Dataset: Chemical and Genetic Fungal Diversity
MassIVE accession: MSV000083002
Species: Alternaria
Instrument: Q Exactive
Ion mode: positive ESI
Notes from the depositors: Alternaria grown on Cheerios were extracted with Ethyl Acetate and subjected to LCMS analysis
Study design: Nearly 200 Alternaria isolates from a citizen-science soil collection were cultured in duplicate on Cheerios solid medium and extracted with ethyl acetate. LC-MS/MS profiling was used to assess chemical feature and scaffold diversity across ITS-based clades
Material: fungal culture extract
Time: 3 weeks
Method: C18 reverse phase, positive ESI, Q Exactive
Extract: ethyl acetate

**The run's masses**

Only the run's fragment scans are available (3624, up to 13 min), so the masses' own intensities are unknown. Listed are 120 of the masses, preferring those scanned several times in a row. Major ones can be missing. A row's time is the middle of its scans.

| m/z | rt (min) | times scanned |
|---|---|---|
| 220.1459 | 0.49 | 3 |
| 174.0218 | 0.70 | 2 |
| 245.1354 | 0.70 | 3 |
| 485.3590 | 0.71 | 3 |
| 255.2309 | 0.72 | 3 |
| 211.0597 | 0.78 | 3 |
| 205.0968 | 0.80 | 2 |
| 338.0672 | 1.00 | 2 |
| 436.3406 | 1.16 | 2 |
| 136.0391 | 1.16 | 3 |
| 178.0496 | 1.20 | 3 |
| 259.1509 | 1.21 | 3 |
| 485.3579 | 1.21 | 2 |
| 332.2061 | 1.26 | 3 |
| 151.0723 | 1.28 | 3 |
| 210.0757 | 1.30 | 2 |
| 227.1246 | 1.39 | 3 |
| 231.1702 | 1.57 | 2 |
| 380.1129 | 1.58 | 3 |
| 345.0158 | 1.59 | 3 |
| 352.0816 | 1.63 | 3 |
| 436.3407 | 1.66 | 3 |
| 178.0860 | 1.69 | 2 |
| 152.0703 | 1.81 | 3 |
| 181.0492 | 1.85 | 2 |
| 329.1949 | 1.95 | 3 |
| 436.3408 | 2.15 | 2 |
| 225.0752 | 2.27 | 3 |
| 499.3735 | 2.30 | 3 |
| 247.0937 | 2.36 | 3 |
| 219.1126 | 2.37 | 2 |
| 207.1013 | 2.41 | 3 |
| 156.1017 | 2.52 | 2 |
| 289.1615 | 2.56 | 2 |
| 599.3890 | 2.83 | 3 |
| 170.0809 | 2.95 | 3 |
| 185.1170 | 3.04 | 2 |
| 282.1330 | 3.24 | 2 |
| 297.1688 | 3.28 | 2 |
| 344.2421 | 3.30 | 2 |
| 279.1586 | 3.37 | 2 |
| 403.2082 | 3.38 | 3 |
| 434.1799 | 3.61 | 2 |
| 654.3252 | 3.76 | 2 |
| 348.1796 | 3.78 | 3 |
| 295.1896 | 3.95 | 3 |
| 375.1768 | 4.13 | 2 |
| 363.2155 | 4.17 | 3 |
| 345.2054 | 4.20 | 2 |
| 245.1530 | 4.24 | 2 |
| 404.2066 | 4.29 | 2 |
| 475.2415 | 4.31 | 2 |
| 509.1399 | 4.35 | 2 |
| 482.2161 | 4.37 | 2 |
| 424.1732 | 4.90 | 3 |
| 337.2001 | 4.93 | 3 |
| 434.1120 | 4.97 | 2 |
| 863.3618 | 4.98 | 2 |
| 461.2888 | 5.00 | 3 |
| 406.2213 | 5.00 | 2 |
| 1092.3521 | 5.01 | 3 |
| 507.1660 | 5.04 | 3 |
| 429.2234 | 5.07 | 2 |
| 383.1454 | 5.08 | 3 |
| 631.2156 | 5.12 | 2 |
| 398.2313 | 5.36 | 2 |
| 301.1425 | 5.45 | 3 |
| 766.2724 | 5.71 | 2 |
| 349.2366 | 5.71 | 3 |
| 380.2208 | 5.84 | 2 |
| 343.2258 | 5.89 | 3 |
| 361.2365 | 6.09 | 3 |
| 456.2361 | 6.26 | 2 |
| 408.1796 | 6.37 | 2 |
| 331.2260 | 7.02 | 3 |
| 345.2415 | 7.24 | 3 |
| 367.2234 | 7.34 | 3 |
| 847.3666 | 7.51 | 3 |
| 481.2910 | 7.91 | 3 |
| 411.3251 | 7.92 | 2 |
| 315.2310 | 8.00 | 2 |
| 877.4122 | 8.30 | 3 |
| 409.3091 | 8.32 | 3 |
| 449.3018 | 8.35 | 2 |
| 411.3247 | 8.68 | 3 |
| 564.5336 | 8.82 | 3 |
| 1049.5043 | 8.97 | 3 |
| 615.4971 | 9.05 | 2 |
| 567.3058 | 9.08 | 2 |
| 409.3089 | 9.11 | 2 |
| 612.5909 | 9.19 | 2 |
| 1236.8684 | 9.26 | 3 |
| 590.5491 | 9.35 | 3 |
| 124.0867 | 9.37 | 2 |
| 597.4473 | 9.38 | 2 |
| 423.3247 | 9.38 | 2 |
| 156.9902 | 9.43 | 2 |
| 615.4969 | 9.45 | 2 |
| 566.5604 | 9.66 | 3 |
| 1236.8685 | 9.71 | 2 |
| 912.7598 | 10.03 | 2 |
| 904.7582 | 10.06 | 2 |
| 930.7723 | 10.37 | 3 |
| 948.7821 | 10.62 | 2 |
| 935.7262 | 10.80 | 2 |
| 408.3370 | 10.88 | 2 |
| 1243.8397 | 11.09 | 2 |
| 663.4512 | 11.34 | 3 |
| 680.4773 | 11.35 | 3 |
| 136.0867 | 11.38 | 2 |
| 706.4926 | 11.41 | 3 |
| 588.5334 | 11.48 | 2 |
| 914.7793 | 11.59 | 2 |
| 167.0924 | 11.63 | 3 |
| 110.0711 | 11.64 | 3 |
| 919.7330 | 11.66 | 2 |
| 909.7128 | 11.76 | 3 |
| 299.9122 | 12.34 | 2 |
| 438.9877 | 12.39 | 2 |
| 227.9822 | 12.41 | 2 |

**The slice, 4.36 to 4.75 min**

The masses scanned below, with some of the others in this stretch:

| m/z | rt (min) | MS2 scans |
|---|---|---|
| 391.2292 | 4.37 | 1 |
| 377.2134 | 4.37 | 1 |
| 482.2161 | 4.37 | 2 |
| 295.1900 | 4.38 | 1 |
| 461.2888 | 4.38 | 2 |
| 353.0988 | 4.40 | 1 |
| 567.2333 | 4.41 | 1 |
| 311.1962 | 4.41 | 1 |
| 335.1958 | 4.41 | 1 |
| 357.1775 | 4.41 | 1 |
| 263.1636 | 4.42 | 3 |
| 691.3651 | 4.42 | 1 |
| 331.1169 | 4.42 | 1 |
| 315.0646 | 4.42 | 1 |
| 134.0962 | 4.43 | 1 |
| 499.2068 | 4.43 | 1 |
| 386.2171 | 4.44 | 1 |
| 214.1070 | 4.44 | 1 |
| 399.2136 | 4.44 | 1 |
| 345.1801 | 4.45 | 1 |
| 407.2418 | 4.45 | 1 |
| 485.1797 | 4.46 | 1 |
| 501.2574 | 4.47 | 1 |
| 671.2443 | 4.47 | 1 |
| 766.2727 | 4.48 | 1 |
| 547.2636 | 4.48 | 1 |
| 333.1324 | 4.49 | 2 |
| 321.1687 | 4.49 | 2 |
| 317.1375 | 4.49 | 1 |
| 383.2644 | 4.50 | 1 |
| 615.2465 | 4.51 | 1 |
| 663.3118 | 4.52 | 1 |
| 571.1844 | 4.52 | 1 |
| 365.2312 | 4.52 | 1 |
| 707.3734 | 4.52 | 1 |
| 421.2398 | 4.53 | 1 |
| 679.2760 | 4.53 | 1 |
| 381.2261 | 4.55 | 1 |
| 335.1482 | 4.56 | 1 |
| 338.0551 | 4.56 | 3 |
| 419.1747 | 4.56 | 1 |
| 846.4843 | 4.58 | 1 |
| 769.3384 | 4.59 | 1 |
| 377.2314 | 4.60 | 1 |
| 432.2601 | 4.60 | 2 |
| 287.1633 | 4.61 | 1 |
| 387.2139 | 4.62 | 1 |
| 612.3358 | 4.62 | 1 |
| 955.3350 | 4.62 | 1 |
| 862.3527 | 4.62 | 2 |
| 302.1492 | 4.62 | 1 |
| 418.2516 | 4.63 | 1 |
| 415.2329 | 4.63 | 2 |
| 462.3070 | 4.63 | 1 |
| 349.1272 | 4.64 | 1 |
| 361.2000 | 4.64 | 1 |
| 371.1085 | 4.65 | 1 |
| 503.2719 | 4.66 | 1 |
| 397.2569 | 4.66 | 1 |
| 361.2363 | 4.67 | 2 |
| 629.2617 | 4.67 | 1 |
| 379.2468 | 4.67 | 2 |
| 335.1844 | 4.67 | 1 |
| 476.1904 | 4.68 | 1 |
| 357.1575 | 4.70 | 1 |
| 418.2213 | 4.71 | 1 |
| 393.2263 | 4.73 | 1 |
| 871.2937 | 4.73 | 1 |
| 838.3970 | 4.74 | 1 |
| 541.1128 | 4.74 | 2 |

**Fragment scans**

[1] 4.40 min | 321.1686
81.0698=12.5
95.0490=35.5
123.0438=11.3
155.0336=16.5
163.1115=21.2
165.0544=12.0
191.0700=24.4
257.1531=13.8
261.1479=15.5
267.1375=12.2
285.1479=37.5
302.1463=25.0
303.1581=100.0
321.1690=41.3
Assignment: Likely formula C18H24O5 ([M+H]+, ion C18H25O5+). Confidence 0.84.

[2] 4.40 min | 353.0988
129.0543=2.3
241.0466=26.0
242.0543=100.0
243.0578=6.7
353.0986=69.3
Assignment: Likely formula C18H18O6 ([M+Na]+, ion C18H18NaO6+). Confidence 0.96.

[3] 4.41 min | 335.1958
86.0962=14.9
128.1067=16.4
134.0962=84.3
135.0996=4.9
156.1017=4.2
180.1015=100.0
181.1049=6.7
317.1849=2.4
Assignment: Likely formula C18H26N2O4 ([M+H]+, ion C18H27N2O4+). Confidence 1.00.
Ranked candidates for C18H26N2O4 [M+H]+: Simplicilliumtide H, CCC(C)C(NC(C)=O)C(=O)N(C)C(Cc1ccccc1)C(=O)O: 0.24; CC(=O)NC(CC(C)C)C(=O)N(C)C(Cc1ccccc1)C(=O)O (in silico): 0.06; none of these: 0.70

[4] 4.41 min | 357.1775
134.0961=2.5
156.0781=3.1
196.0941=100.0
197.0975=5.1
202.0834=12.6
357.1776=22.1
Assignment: Elutes with scan 3, and the two masses fit one molecule, C18H26N2O4, as [M+H]+ there and [M+Na]+ here. That would make the ion C18H26N2NaO4+.
Ranked candidates for C18H26N2O4 [M+Na]+: Simplicilliumtide H, CCC(C)C(NC(C)=O)C(=O)N(C)C(Cc1ccccc1)C(=O)O: 0.28; CC(=O)NC(CC(C)C)C(=O)N(C)C(Cc1ccccc1)C(=O)O (in silico): 0.10; CC(NC(=O)C(C)(C)C)C(=O)N(C)C(Cc1ccccc1)C(=O)O: 0.06; none of these: 0.56

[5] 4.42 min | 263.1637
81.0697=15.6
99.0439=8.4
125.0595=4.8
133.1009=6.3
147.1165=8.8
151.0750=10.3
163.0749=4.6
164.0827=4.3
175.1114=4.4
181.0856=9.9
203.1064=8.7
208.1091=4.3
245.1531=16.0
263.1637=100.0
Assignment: Assigned ions: 245.1531 C16H21O2+, 81.0697 C6H9+. Ion formula C16H23O3+; adduct and structure open. Confidence 1.00.

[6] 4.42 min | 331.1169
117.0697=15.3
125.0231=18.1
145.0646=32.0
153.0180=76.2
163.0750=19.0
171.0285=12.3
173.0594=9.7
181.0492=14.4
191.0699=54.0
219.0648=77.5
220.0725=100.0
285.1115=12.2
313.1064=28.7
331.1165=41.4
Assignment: Appears at about the same time as scan 2, and the two masses fit one molecule, C18H18O6, as [M+Na]+ there and [M+H]+ here. The ion is then C18H19O6+.

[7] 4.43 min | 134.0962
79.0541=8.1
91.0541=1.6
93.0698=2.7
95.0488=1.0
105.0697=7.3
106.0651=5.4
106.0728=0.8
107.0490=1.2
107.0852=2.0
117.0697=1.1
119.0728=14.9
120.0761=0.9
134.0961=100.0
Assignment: Ion formula C9H12N+; adduct and structure open. Possibly formed in the source. Confidence 1.00.

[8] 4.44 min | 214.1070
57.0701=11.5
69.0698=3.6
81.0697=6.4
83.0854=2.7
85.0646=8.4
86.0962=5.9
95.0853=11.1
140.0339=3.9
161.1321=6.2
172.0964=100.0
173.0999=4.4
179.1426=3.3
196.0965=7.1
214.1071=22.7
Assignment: Ion formula C10H16NO4+; adduct and structure open. Possibly formed in the source. Confidence 1.00.

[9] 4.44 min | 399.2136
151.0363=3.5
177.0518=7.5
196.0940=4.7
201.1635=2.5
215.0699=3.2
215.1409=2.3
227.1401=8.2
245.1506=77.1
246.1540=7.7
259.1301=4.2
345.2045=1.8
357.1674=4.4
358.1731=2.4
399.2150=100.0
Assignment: Likely formula C22H32O5 ([M+Na]+, ion C22H32NaO5+). Confidence 0.91.

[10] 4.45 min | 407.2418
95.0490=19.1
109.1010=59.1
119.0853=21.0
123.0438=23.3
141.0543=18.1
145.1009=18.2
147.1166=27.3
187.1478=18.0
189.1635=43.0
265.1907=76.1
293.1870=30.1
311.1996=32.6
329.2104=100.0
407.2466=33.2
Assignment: Likely formula C23H34O6 ([M+H]+, ion C23H35O6+). Confidence 0.95.

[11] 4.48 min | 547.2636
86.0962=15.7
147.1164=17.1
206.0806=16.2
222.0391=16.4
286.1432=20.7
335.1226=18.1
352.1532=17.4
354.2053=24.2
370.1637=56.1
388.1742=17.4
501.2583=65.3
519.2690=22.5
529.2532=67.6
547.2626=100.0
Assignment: Best ion formula, uncertain: C28H39N2O9+. Confidence 0.79.

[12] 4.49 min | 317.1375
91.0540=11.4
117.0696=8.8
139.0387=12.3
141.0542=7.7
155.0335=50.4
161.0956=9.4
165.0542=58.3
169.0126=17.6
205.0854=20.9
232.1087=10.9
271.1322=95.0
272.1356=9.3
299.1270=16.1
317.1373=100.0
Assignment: Ion formula C18H21O5+; adduct and structure open. Confidence 1.00.

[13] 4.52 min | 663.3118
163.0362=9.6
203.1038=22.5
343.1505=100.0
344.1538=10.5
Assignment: Ion formula C36H48NaO10+; adduct and structure open. Confidence 0.92.

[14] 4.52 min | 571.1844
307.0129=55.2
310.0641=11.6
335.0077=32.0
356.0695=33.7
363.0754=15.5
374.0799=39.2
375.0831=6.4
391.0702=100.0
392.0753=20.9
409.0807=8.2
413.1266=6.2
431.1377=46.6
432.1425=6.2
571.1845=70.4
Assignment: C25H25F2N8O6+ fits the precursor's mass; [M+H]+ of C25H24F2N8O6. Structure not assigned.

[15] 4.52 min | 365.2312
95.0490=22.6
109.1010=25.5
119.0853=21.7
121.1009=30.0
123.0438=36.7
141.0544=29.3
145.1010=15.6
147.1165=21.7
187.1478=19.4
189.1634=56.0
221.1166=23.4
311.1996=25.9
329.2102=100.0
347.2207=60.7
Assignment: Peaks explained: 347.2207 C21H31O4+, 329.2102 C21H29O3+. Ion formula C21H33O5+; adduct and structure open. Confidence 1.00.

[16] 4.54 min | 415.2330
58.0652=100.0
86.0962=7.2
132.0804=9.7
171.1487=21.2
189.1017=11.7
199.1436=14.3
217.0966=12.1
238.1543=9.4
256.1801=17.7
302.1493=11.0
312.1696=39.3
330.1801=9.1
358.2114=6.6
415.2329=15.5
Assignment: Tentoxin, C22H30N4O4, [M+H]+, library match (level 2). SMILES CC(C)CC1NC(=O)C(C)N(C)C(=O)CNC(=O)C(=Cc2ccccc2)N(C)C1=O Isomers are not excluded.

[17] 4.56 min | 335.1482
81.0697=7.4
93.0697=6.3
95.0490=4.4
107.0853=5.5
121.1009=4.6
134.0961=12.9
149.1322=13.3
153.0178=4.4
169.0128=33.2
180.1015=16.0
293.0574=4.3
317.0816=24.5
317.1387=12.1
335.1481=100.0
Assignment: Neutral losses: H2O to 317.1387. Fragments with one fitting formula: 149.1322 C11H17+, 134.0961 C9H12N+, 107.0853 C8H11+, 93.0697 C7H9+, 81.0697 C6H9+. No formula scored well. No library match.

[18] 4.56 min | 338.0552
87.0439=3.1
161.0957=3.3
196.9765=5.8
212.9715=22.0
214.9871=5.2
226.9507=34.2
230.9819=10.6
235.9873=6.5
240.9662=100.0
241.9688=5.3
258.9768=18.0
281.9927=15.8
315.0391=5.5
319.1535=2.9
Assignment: Reads as inorganic or metal-containing ion. Confidence 0.80.

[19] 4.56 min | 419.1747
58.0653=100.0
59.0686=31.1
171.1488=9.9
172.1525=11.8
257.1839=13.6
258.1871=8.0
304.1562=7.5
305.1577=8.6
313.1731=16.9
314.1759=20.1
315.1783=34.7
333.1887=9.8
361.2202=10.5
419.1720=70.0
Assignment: Fragments with one fitting formula: 171.1488 C9H19N2O+, 58.0653 C3H8N+. No formula scored well. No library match.

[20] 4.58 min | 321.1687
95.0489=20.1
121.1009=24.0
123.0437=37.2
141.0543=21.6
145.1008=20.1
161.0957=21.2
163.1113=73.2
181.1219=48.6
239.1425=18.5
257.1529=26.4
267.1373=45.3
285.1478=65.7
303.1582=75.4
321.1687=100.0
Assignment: Fragment formulas: 303.1582 C18H23O4+, 285.1478 C18H21O3+, 267.1373 C18H19O2+, 181.1219 C11H17O2+, 163.1113 C11H15O+, 123.0437 C7H7O2+. Ion formula C18H25O5+; adduct and structure open. Confidence 1.00.

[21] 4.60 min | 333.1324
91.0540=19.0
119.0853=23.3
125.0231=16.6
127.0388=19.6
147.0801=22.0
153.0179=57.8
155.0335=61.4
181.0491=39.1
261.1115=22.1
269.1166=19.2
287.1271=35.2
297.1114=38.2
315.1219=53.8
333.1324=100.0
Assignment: Ion formula C18H21O6+; adduct and structure open. Confidence 1.00.

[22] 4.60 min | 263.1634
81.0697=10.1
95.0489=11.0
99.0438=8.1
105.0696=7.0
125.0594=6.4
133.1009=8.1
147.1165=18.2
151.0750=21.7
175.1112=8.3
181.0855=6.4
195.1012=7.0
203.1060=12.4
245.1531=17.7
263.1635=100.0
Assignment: Assigned ions: 245.1531 C16H21O2+, 203.1060 C13H15O2+, 151.0750 C9H11O2+, 147.1165 C11H15+. Ion formula C16H23O3+; adduct and structure open. Confidence 0.99.

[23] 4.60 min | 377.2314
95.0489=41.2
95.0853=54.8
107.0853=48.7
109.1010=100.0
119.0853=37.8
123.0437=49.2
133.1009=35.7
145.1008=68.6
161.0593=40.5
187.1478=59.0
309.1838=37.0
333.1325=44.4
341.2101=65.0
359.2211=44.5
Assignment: Ion formula C22H33O5+; adduct and structure open. Confidence 1.00. Likely class: Prenol lipids.

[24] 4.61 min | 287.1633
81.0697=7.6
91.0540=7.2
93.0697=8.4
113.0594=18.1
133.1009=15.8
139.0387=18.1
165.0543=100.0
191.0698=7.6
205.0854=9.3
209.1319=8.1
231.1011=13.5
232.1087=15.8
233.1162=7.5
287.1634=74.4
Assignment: Assigned ions: 231.1011 C14H15O3+, 205.0854 C12H13O3+, 165.0543 C9H9O3+, 139.0387 C7H7O3+, 133.1009 C10H13+, 113.0594 C6H9O2+. Ion formula C18H23O3+; adduct and structure open. Confidence 0.99.

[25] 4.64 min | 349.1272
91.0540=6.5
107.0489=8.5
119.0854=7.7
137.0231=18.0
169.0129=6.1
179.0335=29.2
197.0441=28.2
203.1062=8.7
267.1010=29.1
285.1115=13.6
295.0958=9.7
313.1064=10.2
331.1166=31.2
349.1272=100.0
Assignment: Ion formula C18H21O7+; adduct and structure open. Confidence 0.98.

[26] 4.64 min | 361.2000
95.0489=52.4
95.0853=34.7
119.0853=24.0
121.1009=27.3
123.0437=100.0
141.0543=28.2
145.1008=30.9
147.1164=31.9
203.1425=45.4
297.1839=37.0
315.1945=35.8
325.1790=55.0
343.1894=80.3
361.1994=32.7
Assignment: Ion formula C21H29O5+; adduct and structure open. Confidence 1.00.

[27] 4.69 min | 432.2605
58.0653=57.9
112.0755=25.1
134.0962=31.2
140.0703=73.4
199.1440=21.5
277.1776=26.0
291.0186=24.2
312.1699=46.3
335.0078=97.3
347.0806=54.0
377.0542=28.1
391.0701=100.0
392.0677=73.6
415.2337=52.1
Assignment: Neutral losses: NH3 to 415.2337. Best ion formula, uncertain: C22H34N5O4+.

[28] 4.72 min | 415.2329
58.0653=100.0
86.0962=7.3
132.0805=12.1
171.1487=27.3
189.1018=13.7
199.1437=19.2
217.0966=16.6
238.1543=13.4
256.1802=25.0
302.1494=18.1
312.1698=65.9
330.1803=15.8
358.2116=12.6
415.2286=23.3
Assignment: Fragment formulas: 312.1698 C18H22N3O2+, 58.0653 C3H8N+. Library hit: Tentoxin; C22H30N4O4; [M+H]+; CC(C)CC1NC(=O)C(C)N(C)C(=O)CNC(=O)C(=Cc2ccccc2)N(C)C1=O. Stereochemistry is not determined.

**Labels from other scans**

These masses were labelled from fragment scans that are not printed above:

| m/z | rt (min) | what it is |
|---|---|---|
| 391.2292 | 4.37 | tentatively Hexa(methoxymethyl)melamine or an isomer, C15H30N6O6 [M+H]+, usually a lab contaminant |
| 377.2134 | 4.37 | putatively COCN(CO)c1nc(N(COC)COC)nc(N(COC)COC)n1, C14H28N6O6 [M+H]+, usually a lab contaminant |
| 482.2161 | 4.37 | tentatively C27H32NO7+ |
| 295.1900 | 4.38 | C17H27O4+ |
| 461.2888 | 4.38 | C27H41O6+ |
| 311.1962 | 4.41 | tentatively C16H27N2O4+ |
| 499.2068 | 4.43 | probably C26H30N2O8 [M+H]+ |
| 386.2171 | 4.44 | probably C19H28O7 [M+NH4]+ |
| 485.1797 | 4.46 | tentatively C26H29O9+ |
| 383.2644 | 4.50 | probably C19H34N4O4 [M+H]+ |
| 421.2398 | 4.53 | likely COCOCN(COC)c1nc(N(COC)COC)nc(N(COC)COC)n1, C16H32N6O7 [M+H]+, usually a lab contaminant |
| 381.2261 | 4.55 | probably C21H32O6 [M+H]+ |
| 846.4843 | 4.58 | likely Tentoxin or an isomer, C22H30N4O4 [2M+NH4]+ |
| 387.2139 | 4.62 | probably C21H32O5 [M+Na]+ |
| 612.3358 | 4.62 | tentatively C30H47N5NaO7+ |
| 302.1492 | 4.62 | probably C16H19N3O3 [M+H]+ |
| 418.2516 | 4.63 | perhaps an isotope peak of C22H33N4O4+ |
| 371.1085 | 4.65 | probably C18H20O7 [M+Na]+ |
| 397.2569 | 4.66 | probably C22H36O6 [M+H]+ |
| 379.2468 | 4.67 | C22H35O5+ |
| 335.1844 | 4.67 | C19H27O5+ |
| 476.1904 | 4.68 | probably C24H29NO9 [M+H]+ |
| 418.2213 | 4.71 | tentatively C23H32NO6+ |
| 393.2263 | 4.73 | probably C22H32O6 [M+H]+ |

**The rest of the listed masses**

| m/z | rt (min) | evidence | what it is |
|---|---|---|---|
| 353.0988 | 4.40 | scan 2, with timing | probably [M+Na]+ of the molecule that gives 331.1169 (C18H18O6) |
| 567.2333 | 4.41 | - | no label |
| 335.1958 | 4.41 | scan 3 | probably C18H26N2O4 [M+H]+ |
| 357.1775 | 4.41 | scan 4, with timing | probably [M+Na]+ of the molecule that gives 335.1958 (C18H26N2O4) |
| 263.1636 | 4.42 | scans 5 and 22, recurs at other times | C16H23O3+ (perhaps background, or a peak's tail) |
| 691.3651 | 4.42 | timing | probably [2M+Na]+ of the molecule that gives 335.1958 (C18H26N2O4) |
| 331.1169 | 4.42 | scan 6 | probably C18H18O6 [M+H]+ |
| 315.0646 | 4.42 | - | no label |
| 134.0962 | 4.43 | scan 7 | C9H12N+ |
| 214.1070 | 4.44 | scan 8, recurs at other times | C10H16NO4+ (perhaps background, or a peak's tail) |
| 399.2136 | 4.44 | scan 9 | probably C22H32O5 [M+Na]+ |
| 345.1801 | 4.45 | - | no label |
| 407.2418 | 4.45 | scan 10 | probably C23H34O6 [M+H]+ |
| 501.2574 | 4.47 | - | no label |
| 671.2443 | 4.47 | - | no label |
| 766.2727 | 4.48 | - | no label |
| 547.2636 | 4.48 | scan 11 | tentatively C28H39N2O9+ |
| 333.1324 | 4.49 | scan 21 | C18H21O6+ |
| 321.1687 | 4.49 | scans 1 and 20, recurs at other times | probably C18H24O5 [M+H]+ (perhaps background, or a peak's tail) |
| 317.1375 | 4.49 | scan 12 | C18H21O5+ |
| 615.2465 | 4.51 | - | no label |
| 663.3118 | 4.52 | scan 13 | C36H48NaO10+ |
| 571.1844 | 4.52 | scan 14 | probably C25H24F2N8O6 [M+H]+ |
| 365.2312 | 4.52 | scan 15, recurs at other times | C21H33O5+ (perhaps background, or a peak's tail) |
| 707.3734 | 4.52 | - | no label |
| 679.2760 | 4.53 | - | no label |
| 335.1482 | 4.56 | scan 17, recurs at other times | no label (perhaps background, or a peak's tail) |
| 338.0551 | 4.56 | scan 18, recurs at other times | probably an inorganic or metal-containing ion (perhaps background, or a peak's tail) |
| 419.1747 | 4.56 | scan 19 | no label |
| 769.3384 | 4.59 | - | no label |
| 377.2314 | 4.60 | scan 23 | C22H33O5+ |
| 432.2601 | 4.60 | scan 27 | tentatively C22H34N5O4+ |
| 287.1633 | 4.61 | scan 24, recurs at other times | C18H23O3+ (perhaps background, or a peak's tail) |
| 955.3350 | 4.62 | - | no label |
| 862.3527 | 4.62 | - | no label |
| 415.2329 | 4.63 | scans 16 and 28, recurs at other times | putatively Tentoxin or an isomer, C22H30N4O4 [M+H]+ (perhaps background, or a peak's tail) |
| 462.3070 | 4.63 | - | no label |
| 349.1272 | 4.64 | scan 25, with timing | probably [M+H]+ of the molecule that gives 371.1085 (C18H20O7) |
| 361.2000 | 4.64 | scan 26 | C21H29O5+ |
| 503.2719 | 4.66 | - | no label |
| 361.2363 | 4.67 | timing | probably [M+H-2H2O]+ of the molecule that gives 397.2569 (C22H36O6) |
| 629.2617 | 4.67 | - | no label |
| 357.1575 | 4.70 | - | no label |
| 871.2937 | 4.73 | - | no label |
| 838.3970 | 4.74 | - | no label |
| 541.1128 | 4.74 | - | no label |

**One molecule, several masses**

- At 4.41 min, 3 masses probably come from one molecule, C18H26N2O4: 335.1958 [M+H]+, 357.1775 [M+Na]+ and 691.3651 [2M+Na]+.
- At 4.42 min, 2 masses probably come from one molecule, C18H18O6: 331.1169 [M+H]+ and 353.0988 [M+Na]+.
- At 4.65 min, 2 masses probably come from one molecule, C18H20O7: 371.1085 [M+Na]+ and 349.1272 [M+H]+.
- At 4.66 min, 2 masses probably come from one molecule, C22H36O6: 397.2569 [M+H]+ and 361.2363 [M+H-2H2O]+.